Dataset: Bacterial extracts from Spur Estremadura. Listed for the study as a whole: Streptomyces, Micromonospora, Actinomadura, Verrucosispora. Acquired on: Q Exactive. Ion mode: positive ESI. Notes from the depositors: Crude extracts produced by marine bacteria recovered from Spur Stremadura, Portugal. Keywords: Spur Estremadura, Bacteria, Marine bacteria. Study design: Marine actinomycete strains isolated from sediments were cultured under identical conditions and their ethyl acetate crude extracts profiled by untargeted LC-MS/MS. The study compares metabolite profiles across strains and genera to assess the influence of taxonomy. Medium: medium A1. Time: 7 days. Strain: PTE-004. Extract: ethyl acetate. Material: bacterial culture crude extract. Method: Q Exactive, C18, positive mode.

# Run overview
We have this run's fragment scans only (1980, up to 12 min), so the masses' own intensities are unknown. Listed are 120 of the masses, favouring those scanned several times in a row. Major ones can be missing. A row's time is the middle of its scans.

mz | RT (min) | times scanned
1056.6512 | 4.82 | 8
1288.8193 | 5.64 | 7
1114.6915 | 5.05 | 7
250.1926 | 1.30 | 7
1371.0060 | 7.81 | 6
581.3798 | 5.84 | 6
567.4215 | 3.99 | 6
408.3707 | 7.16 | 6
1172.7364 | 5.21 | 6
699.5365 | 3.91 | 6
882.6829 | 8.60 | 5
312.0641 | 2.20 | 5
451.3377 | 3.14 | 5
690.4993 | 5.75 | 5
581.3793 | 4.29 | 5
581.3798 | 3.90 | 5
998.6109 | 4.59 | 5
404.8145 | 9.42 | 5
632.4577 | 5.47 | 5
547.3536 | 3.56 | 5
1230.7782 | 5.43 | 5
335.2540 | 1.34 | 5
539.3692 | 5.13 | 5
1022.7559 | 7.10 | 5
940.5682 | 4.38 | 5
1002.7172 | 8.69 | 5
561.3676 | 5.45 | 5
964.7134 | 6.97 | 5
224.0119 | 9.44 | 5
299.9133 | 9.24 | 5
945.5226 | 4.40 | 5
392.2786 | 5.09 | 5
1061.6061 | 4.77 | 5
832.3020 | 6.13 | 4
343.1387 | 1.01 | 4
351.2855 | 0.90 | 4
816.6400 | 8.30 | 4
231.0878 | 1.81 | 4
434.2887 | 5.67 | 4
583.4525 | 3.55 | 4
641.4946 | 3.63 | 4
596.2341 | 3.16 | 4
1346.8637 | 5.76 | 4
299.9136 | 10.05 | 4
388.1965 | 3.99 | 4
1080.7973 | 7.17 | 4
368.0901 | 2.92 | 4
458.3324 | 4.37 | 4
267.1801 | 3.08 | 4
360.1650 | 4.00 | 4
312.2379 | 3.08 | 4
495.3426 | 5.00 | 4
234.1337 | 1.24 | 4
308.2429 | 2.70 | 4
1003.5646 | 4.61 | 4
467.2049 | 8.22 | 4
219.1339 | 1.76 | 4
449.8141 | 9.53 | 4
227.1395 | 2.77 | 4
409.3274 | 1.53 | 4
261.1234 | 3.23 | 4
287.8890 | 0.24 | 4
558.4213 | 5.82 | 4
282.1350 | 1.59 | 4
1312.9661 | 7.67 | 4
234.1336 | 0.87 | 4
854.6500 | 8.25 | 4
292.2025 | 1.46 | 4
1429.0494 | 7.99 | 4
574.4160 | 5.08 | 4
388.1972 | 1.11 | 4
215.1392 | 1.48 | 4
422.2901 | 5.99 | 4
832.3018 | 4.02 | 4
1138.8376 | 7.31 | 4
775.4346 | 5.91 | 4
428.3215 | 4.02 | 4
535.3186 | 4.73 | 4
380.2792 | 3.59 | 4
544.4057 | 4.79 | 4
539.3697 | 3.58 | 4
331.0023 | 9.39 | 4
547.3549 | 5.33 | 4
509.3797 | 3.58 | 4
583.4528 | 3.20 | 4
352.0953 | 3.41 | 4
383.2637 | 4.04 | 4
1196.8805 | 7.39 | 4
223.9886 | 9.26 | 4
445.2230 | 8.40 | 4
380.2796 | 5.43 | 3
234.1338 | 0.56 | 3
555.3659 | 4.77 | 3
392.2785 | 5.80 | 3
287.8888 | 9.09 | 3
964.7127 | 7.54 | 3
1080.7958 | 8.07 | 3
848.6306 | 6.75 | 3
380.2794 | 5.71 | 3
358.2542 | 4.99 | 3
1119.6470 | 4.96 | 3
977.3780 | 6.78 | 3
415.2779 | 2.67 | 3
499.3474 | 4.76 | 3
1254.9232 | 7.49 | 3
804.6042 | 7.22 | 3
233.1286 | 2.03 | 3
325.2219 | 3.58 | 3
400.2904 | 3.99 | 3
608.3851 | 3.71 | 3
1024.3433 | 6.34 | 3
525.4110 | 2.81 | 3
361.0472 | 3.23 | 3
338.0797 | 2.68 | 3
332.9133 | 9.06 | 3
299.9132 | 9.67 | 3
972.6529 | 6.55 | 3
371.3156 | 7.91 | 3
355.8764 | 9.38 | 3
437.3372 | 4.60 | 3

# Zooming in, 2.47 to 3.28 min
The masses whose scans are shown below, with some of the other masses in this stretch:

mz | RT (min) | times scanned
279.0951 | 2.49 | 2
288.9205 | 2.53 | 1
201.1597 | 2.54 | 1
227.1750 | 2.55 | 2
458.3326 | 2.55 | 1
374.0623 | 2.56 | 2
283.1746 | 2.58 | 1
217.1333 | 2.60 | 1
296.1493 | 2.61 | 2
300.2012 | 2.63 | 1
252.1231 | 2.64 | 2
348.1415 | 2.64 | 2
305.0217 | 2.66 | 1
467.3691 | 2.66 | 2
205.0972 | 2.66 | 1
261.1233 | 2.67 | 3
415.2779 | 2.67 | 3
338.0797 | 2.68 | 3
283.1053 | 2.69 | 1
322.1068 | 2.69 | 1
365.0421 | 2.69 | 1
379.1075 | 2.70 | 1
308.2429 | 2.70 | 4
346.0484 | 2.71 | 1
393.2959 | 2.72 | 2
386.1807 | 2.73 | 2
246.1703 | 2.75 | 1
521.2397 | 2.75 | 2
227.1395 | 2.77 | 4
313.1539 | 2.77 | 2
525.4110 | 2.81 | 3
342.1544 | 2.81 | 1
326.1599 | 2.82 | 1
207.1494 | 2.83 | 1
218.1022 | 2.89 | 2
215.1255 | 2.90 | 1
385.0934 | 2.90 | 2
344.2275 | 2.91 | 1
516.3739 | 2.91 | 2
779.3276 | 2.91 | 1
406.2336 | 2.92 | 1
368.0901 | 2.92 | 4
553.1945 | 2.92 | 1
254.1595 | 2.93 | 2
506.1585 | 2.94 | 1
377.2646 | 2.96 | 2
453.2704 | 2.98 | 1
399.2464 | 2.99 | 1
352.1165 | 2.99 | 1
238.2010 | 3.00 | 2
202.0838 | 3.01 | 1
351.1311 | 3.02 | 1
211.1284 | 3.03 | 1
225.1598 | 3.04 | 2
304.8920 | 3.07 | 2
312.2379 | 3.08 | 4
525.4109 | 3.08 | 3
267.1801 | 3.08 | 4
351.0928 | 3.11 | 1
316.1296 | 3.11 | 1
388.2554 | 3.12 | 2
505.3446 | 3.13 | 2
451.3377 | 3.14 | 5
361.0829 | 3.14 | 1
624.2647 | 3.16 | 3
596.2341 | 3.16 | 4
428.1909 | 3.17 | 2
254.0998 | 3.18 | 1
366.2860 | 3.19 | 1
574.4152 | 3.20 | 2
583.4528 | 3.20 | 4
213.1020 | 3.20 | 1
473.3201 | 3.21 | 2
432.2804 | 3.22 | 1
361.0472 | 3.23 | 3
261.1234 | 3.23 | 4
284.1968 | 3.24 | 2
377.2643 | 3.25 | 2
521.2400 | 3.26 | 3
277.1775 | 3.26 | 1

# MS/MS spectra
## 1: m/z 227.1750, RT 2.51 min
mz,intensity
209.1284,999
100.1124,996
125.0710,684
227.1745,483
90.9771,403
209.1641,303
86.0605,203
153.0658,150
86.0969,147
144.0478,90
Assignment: Ion C12H23N2O2+, likely [M+H]+ of C12H22N2O2; structure open.
Assigned peaks:
- 86.0605 = C4H8NO+
- 86.0969 = C5H12N+
- 100.1124 = C6H14N+
- 125.0710 = C6H9N2O+
- 209.1641 = C12H21N2O+ loss of H2O
- 227.1745 = C12H23N2O2+ precursor
Chance of each structure for C12H22N2O2 [M+H]+:
- 1,8-diazacyclotetradecane-2,7-dione, O=C1CCCCC(=O)NCCCCCCN1, p=0.25
- other, p=0.75

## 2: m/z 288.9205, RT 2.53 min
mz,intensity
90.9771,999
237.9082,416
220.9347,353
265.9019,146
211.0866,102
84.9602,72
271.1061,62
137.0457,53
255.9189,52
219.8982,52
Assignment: Reads as inorganic or metal-containing ion.

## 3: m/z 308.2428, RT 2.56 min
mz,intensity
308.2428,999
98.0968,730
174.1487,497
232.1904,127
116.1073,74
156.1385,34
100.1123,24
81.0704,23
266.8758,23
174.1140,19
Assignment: Ion C15H34NO5+, likely [M+H]+ of C15H33NO5; structure open.
Assigned peaks:
- 98.0968 = C6H12N+
- 116.1073 = C6H14NO+
- 156.1385 = C9H18NO+
- 174.1487 = C9H20NO2+
- 232.1904 = C12H26NO3+ loss of C3H8O2
- 308.2428 = C15H34NO5+ precursor

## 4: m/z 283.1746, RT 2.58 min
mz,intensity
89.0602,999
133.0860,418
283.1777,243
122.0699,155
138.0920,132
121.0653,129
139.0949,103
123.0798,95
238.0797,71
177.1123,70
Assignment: Tentatively Hexaethylene glycol, OCCOCCOCCOCCOCCOCCO (C12H26O7, [M+H]+).
Assigned peaks:
- 89.0602 = C4H9O2+
- 121.0653 = C8H9O+
- 123.0798 = C8H11O+
- 133.0860 = C6H13O3+
- 177.1123 = C8H17O4+
- 283.1777 = C12H27O7+ precursor
Chance of each structure for C12H26O7 [M+H]+:
- Hexaethylene glycol, OCCOCCOCCOCCOCCOCCO, p=0.56
- other, p=0.44

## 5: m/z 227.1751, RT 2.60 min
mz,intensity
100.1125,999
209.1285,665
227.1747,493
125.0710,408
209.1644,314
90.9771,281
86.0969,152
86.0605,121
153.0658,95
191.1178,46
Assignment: Ion C12H23N2O2+, likely [M+H]+ of C12H22N2O2; structure open.
Assigned peaks:
- 86.0605 = C4H8NO+
- 86.0969 = C5H12N+
- 100.1125 = C6H14N+
- 125.0710 = C6H9N2O+
- 209.1644 = C12H21N2O+ loss of H2O
- 227.1747 = C12H23N2O2+ precursor
Chance of each structure for C12H22N2O2 [M+H]+:
- 1,8-diazacyclotetradecane-2,7-dione, O=C1CCCCC(=O)NCCCCCCN1, p=0.25
- other, p=0.75

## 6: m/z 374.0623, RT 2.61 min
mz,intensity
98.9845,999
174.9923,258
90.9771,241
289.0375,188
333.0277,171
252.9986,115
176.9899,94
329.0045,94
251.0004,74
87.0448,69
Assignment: Reads as inorganic or metal-containing ion.

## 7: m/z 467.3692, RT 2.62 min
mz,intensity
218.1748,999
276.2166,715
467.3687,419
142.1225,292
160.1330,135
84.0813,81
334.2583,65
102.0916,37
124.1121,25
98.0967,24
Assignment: Best ion formula, uncertain: C23H51N2O7+.
Assigned peaks:
- 84.0813 = C5H10N+
- 142.1225 = C8H16NO+
- 160.1330 = C8H18NO2+
- 218.1748 = C11H24NO3+
- 276.2166 = C14H30NO4+
- 334.2583 = C17H36NO5+
- 467.3687 = C23H51N2O7+ precursor

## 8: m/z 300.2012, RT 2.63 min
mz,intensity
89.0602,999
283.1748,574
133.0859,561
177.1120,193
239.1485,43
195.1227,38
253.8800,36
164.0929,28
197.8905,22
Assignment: Appears at about the same time as scan 4, and the two masses fit one molecule, C12H26O7, as [M+H]+ there and [M+NH4]+ here. Hexaethylene glycol, OCCOCCOCCOCCOCCOCCO; C12H26O7, [M+NH4]+. No standard was run. Likely class: Organooxygen compounds.
Assigned peaks:
- 89.0602 = C4H9O2+ (*CCOCCO)
- 133.0859 = C6H13O3+ (*CCOCCOCCO)
- 239.1485 = C10H23O6+ (*OCCOCCOCCOCCOCCO)
- 283.1748 = C12H27O7+ loss of NH3
Chance of each structure for C12H26O7 [M+NH4]+:
- Hexaethylene glycol, OCCOCCOCCOCCOCCOCCO, p=0.94
- other, p=0.06

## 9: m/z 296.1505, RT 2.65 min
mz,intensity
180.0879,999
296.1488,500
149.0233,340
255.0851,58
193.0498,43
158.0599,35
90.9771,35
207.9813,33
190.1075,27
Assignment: Candidate ion formulas, none certain: C15H22NO5+ 0.44.

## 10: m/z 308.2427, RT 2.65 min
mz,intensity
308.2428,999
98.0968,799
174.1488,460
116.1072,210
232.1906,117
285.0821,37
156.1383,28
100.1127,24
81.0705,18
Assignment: Ion C15H34NO5+, likely [M+H]+ of C15H33NO5; structure open. Likely class: Organooxygen compounds.
Assigned peaks:
- 98.0968 = C6H12N+
- 116.1072 = C6H14NO+
- 174.1488 = C9H20NO2+
- 232.1906 = C12H26NO3+ loss of C3H8O2
- 308.2428 = C15H34NO5+ precursor

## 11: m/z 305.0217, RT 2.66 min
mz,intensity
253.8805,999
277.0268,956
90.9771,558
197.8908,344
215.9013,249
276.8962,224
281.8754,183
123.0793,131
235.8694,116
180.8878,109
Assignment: Reads as inorganic or metal-containing ion.

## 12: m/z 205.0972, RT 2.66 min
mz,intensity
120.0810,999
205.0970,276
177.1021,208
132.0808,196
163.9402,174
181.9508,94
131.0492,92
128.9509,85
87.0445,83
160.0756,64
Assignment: Tentatively O=C1CNC(=O)C(Cc2ccccc2)N1 or a related isomer (C11H12N2O2, [M+H]+).
Assigned peaks:
- 87.0445 = C4H7O2+
- 120.0810 = C8H10N+ loss of C3H3NO2
- 131.0492 = C9H7O+ loss of C2H6N2O
- 132.0808 = C9H10N+ loss of C2H3NO2
- 160.0756 = C10H10NO+ loss of CH3NO
- 177.1021 = C10H13N2O+ loss of CO
- 205.0970 = C11H13N2O2+ precursor

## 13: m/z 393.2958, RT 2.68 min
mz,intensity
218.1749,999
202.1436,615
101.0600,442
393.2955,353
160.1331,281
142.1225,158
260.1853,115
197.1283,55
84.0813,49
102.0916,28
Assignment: Candidate ion formulas, none certain: C19H41N2O6+ 0.76. Assuming C19H41N2O6+: fragment formulas: 260.1853 C13H26NO4+, 218.1749 C11H24NO3+, 202.1436 C10H20NO3+, 197.1283 C10H17N2O2+, 160.1331 C8H18NO2+, 142.1225 C8H16NO+, 101.0600 C5H9O2+, 84.0813 C5H10N+.

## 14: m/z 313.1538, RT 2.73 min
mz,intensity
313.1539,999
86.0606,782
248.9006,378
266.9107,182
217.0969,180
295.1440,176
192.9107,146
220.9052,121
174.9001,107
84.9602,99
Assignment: Precursor loses H2O to 295.1440. Small ions: 86.0606 C4H8NO+.

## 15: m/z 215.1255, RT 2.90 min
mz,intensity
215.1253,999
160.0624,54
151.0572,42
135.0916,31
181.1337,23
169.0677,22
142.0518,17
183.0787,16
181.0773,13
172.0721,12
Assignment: Small ions: 135.0916 C8H11N2+.

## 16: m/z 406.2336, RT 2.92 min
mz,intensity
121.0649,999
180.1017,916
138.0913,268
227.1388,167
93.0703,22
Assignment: Candidate ion formulas, none certain: C21H32N3O5+ 0.36.

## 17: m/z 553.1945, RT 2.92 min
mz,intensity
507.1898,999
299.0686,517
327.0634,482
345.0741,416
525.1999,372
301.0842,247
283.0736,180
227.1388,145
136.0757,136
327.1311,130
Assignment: Precursor loses CO to 525.1999, CH2O2 to 507.1898.

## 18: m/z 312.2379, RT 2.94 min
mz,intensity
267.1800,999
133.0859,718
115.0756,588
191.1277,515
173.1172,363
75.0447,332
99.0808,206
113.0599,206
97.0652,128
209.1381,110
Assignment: Ion C14H34NO6+, likely [M+NH4]+ of C14H30O6; structure open.
Assigned peaks:
- 75.0447 = C3H7O2+
- 97.0652 = C6H9O+
- 99.0808 = C6H11O+
- 113.0599 = C6H9O2+
- 115.0756 = C6H11O2+
- 133.0859 = C6H13O3+
- 209.1381 = C9H21O5+
- 267.1800 = C12H27O6+ loss of C2H7N

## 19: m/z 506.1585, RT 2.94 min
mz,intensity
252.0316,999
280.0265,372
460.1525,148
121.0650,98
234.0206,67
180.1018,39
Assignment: Precursor loses CH2O2 to 460.1525. Candidate ion formulas, none certain: C23H28N3O8S+ 0.21.

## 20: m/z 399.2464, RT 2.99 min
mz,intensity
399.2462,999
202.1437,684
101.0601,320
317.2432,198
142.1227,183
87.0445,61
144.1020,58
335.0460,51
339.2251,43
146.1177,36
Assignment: Small ions: 87.0445 C4H7O2+.

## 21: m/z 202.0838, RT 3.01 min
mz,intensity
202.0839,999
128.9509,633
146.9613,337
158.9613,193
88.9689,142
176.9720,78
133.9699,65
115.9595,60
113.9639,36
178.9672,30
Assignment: Reads as inorganic or metal-containing ion.

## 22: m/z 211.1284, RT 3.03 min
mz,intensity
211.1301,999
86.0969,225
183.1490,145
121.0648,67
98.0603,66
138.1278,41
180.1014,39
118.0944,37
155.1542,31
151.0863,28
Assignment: Small ions: 138.1278 C9H16N+, 86.0969 C5H12N+. Commonly read as 86.0969 (leucine or isoleucine immonium), though other structures fit.

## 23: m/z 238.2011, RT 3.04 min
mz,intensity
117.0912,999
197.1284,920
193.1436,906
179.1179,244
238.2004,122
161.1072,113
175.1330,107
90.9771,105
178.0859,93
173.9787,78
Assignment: Ion C11H28NO4+, likely [M+NH4]+ of C11H24O4; structure open. Likely class: Organooxygen compounds.
Assigned peaks:
- 117.0912 = C6H13O2+
- 175.1330 = C9H19O3+
- 193.1436 = C9H21O4+ loss of C2H7N
- 238.2004 = C11H28NO4+ precursor

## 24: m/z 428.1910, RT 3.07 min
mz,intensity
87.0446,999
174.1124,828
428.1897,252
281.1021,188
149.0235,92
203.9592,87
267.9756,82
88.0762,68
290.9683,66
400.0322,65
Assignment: Best ion formula, uncertain: C20H30NO9+.
Assigned peaks:
- 87.0446 = C4H7O2+
- 88.0762 = C4H10NO+
- 149.0235 = C8H5O3+
- 174.1124 = C8H16NO3+
- 281.1021 = C14H17O6+
- 428.1897 = C20H30NO9+ precursor
Chance of each structure for C20H29NO9 [M+H]+:
- CC(=O)OCCN(CCO)CCOC(=O)c1ccccc1C(=O)OCCOCCO (in silico), p=0.10
- other, p=0.90

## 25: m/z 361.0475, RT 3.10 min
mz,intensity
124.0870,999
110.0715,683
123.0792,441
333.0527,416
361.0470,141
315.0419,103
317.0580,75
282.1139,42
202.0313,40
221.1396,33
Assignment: Precursor loses CO to 333.0527, CH2O2 to 315.0419. Small ions: 124.0870 C6H10N3+.

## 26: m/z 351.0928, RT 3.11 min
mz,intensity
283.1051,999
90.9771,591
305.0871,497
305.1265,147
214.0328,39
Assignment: Precursor loses CH2O2 to 305.0871. Candidate ion formulas, none certain: C16H20N2O3PS+ 0.16.

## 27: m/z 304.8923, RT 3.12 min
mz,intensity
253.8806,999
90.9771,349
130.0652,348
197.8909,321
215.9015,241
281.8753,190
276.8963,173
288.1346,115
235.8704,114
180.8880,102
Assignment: Reads as inorganic or metal-containing ion.

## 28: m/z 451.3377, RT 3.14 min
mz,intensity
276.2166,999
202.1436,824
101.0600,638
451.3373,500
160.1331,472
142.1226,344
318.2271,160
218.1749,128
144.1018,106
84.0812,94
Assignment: Candidate ion formulas, none certain: C22H47N2O7+ 0.61. Assuming C22H47N2O7+: assigned product ions: 318.2271 C16H32NO5+, 276.2166 C14H30NO4+, 218.1749 C11H24NO3+, 202.1436 C10H20NO3+, 160.1331 C8H18NO2+, 144.1018 C7H14NO2+, 142.1226 C8H16NO+, 101.0600 C5H9O2+, 84.0812 C5H10N+.

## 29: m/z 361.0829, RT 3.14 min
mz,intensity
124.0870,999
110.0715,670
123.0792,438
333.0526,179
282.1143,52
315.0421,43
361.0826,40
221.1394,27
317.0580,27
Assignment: Precursor loses C2H4 to 333.0526. Small ions: 124.0870 C6H10N3+.

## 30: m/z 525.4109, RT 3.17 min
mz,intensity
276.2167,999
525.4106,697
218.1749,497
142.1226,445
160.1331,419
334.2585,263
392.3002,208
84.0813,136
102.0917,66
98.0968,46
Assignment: Ion C26H57N2O8+, likely [M+H]+ of C26H56N2O8; structure open.
Assigned peaks:
- 84.0813 = C5H10N+
- 98.0968 = C6H12N+
- 102.0917 = C5H12NO+
- 142.1226 = C8H16NO+
- 160.1331 = C8H18NO2+
- 218.1749 = C11H24NO3+
- 276.2167 = C14H30NO4+
- 334.2585 = C17H36NO5+
- 392.3002 = C20H42NO6+
- 525.4106 = C26H57N2O8+ precursor
Chance of each structure for C26H56N2O8 [M+H]+:
- CC(O)COC(C)CN(CCN(CC(C)OCC(C)O)CC(C)OCC(C)O)CC(C)OCC(C)O, p=0.48
- CC(CO)OCC(C)N(CCN(CC(C)OC(C)CO)C(C)COC(C)CO)CC(C)OC(C)CO, p=0.04
- other, p=0.48

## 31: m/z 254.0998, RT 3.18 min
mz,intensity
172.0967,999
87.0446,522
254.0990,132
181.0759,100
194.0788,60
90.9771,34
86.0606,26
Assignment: Tentatively 2-[acetyl(2-acetyloxyethyl)amino]ethyl acetate, CC(=O)OCCN(CCOC(C)=O)C(C)=O (C10H17NO5, [M+Na]+). Likely class: Carboxylic acids and derivatives.
Assigned peaks:
- 87.0446 = C4H7O2+
- 172.0967 = C8H14NO3+ loss of C2H3NaO2
- 194.0788 = C8H13NNaO3+ loss of C2H4O2
- 254.0990 = C10H17NNaO5+ precursor
Chance of each structure for C10H17NO5 [M+Na]+:
- 2-[acetyl(2-acetyloxyethyl)amino]ethyl acetate, CC(=O)OCCN(CCOC(C)=O)C(C)=O, p=0.68
- other, p=0.32

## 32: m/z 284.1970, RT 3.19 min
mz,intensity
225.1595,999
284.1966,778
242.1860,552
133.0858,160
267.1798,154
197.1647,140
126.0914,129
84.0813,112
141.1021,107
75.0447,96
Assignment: Composition C14H26N3O3+; not identified further. A better scan would help confirm this.
Assigned peaks:
- 75.0447 = C3H7O2+
- 84.0813 = C5H10N+
- 126.0914 = C7H12NO+
- 141.1021 = C7H13N2O+
- 197.1647 = C11H21N2O+ loss of C3H5NO2
- 225.1595 = C12H21N2O2+ loss of C2H5NO
- 242.1860 = C12H24N3O2+ loss of C2H2O
- 284.1966 = C14H26N3O3+ precursor
Chance of each structure for C14H25N3O3 [M+H]+:
- CC(=O)NCCCCC1NC(=O)C(CC(C)C)NC1=O (in silico), p=0.11
- other, p=0.89

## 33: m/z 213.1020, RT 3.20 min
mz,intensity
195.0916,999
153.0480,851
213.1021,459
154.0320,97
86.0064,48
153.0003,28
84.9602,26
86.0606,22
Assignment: Best ion formula, uncertain: C13H13N2O+.
Assigned peaks:
- 195.0916 = C13H11N2+ loss of H2O
- 213.1021 = C13H13N2O+ precursor
Chance of each structure for C13H12N2O [M+H]+:
- Cordysinin C, CC(O)c1nccc2c1[nH]c1ccccc12, p=0.20
- other, p=0.80

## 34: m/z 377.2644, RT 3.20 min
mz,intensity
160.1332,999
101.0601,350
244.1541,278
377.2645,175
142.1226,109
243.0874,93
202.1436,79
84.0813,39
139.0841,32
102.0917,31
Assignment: Candidate ion formulas, none certain: C18H37N2O6+ 0.71. Assuming C18H37N2O6+: peaks explained: 244.1541 C12H22NO4+, 202.1436 C10H20NO3+, 160.1332 C8H18NO2+, 142.1226 C8H16NO+, 101.0601 C5H9O2+.

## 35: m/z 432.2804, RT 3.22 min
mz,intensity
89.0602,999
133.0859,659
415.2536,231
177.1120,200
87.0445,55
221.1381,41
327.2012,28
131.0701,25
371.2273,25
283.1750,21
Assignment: Likely Nonaethylene glycol, OCCOCCOCCOCCOCCOCCOCCOCCOCCO (C18H38O10, [M+NH4]+). Likely class: Organooxygen compounds.
Assigned peaks:
- 87.0445 = C4H7O2+
- 89.0602 = C4H9O2+ (*CCOCCO)
- 133.0859 = C6H13O3+ (*CCOCCOCCO)
- 177.1120 = C8H17O4+ (*CCOCCOCCOCCO)
- 221.1381 = C10H21O5+ (*CCOCCOCCOCCOCCO)
- 415.2536 = C18H39O10+ loss of NH3
Chance of each structure for C18H38O10 [M+NH4]+:
- Nonaethylene glycol, OCCOCCOCCOCCOCCOCCOCCOCCOCCO, p=0.88
- other, p=0.12

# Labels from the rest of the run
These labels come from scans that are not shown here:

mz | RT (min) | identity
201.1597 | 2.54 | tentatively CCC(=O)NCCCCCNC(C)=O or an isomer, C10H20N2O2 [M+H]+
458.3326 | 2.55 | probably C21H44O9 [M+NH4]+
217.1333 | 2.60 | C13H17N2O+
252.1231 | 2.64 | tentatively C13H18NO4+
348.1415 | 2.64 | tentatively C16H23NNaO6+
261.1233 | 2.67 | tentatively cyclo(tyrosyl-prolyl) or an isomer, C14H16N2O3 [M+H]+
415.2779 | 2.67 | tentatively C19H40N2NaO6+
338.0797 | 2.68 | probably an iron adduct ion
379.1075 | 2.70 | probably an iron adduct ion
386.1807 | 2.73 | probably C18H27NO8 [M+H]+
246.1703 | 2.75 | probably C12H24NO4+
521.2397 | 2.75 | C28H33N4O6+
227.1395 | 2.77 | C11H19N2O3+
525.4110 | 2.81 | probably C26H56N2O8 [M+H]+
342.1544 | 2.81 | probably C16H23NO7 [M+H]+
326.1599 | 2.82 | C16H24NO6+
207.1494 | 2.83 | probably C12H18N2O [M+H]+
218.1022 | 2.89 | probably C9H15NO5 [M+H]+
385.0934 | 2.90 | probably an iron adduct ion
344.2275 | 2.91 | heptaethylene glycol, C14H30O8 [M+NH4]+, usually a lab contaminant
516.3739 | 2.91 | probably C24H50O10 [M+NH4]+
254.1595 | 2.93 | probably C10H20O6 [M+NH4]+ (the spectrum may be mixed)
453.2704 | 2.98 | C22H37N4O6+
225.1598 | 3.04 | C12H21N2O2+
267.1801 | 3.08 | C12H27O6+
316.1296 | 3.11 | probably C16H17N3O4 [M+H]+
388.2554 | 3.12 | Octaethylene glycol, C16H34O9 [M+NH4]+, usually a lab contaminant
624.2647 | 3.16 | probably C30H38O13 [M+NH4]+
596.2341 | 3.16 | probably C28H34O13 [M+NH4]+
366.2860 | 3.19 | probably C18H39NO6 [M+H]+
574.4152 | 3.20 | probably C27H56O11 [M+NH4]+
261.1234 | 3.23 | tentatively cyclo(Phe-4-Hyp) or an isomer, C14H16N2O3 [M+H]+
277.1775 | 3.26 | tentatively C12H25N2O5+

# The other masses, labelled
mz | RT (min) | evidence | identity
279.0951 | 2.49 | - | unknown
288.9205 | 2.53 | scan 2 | probably an inorganic or metal-containing ion
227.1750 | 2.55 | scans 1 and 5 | probably C12H22N2O2 [M+H]+
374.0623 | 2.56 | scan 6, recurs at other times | probably an inorganic or metal-containing ion (perhaps background, or a peak's tail)
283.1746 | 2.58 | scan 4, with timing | probably [M+H]+ of the molecule that gives 300.2012 (Hexaethylene glycol), usually a lab contaminant
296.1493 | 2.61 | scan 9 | unknown
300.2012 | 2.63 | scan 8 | Hexaethylene glycol, C12H26O7 [M+NH4]+, usually a lab contaminant
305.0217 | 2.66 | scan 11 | probably an inorganic or metal-containing ion
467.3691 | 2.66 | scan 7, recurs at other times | tentatively C23H51N2O7+ (perhaps background, or a peak's tail)
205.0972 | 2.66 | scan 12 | tentatively O=C1CNC(=O)C(Cc2ccccc2)N1 or an isomer, C11H12N2O2 [M+H]+
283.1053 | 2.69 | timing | probably [M+Na]+ of the molecule that gives 261.1233 (tentatively cyclo(tyrosyl-prolyl) or an isomer)
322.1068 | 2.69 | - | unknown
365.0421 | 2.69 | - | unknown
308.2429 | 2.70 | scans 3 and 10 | probably C15H33NO5 [M+H]+
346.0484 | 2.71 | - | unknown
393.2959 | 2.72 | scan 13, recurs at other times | unknown (perhaps background, or a peak's tail)
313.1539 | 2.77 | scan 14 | unknown
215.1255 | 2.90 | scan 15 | unknown
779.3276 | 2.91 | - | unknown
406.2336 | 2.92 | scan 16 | unknown
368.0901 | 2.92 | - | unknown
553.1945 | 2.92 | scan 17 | unknown
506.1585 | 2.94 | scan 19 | unknown
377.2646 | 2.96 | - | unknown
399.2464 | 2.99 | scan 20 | unknown
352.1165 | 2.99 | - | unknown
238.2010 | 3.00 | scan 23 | probably C11H24O4 [M+NH4]+
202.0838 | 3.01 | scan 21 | probably an inorganic or metal-containing ion
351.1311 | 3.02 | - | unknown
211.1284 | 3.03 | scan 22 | unknown
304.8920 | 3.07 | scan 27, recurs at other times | probably an inorganic or metal-containing ion (perhaps background, or a peak's tail)
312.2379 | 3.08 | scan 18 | probably C14H30O6 [M+NH4]+
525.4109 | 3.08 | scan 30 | probably C26H56N2O8 [M+H]+
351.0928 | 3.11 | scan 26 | unknown
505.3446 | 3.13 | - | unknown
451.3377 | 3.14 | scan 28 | unknown
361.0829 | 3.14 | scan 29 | unknown
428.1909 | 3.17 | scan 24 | tentatively C20H30NO9+
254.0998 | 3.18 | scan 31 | tentatively 2-[acetyl(2-acetyloxyethyl)amino]ethyl acetate, C10H17NO5 [M+Na]+, usually a lab contaminant
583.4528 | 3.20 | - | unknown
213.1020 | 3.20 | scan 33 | tentatively C13H13N2O+
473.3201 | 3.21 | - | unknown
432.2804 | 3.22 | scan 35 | likely Nonaethylene glycol, C18H38O10 [M+NH4]+, usually a lab contaminant
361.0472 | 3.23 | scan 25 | unknown
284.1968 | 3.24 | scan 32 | probably C14H26N3O3+
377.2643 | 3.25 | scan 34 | unknown
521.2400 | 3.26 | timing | probably [2M+H]+ of the molecule that gives 261.1234 (tentatively cyclo(Phe-4-Hyp) or an isomer)

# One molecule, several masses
- At 2.63 min, 2 masses probably come from one molecule, Hexaethylene glycol (C12H26O7), usually a lab contaminant: 300.2012 [M+NH4]+ and 283.1746 [M+H]+.
- At 2.67 min, 2 masses probably come from one molecule, tentatively cyclo(tyrosyl-prolyl) or an isomer (C14H16N2O3): 261.1233 [M+H]+ and 283.1053 [M+Na]+.
- At 3.23 min, 2 masses probably come from one molecule, tentatively cyclo(Phe-4-Hyp) or an isomer (C14H16N2O3): 261.1234 [M+H]+ and 521.2400 [2M+H]+.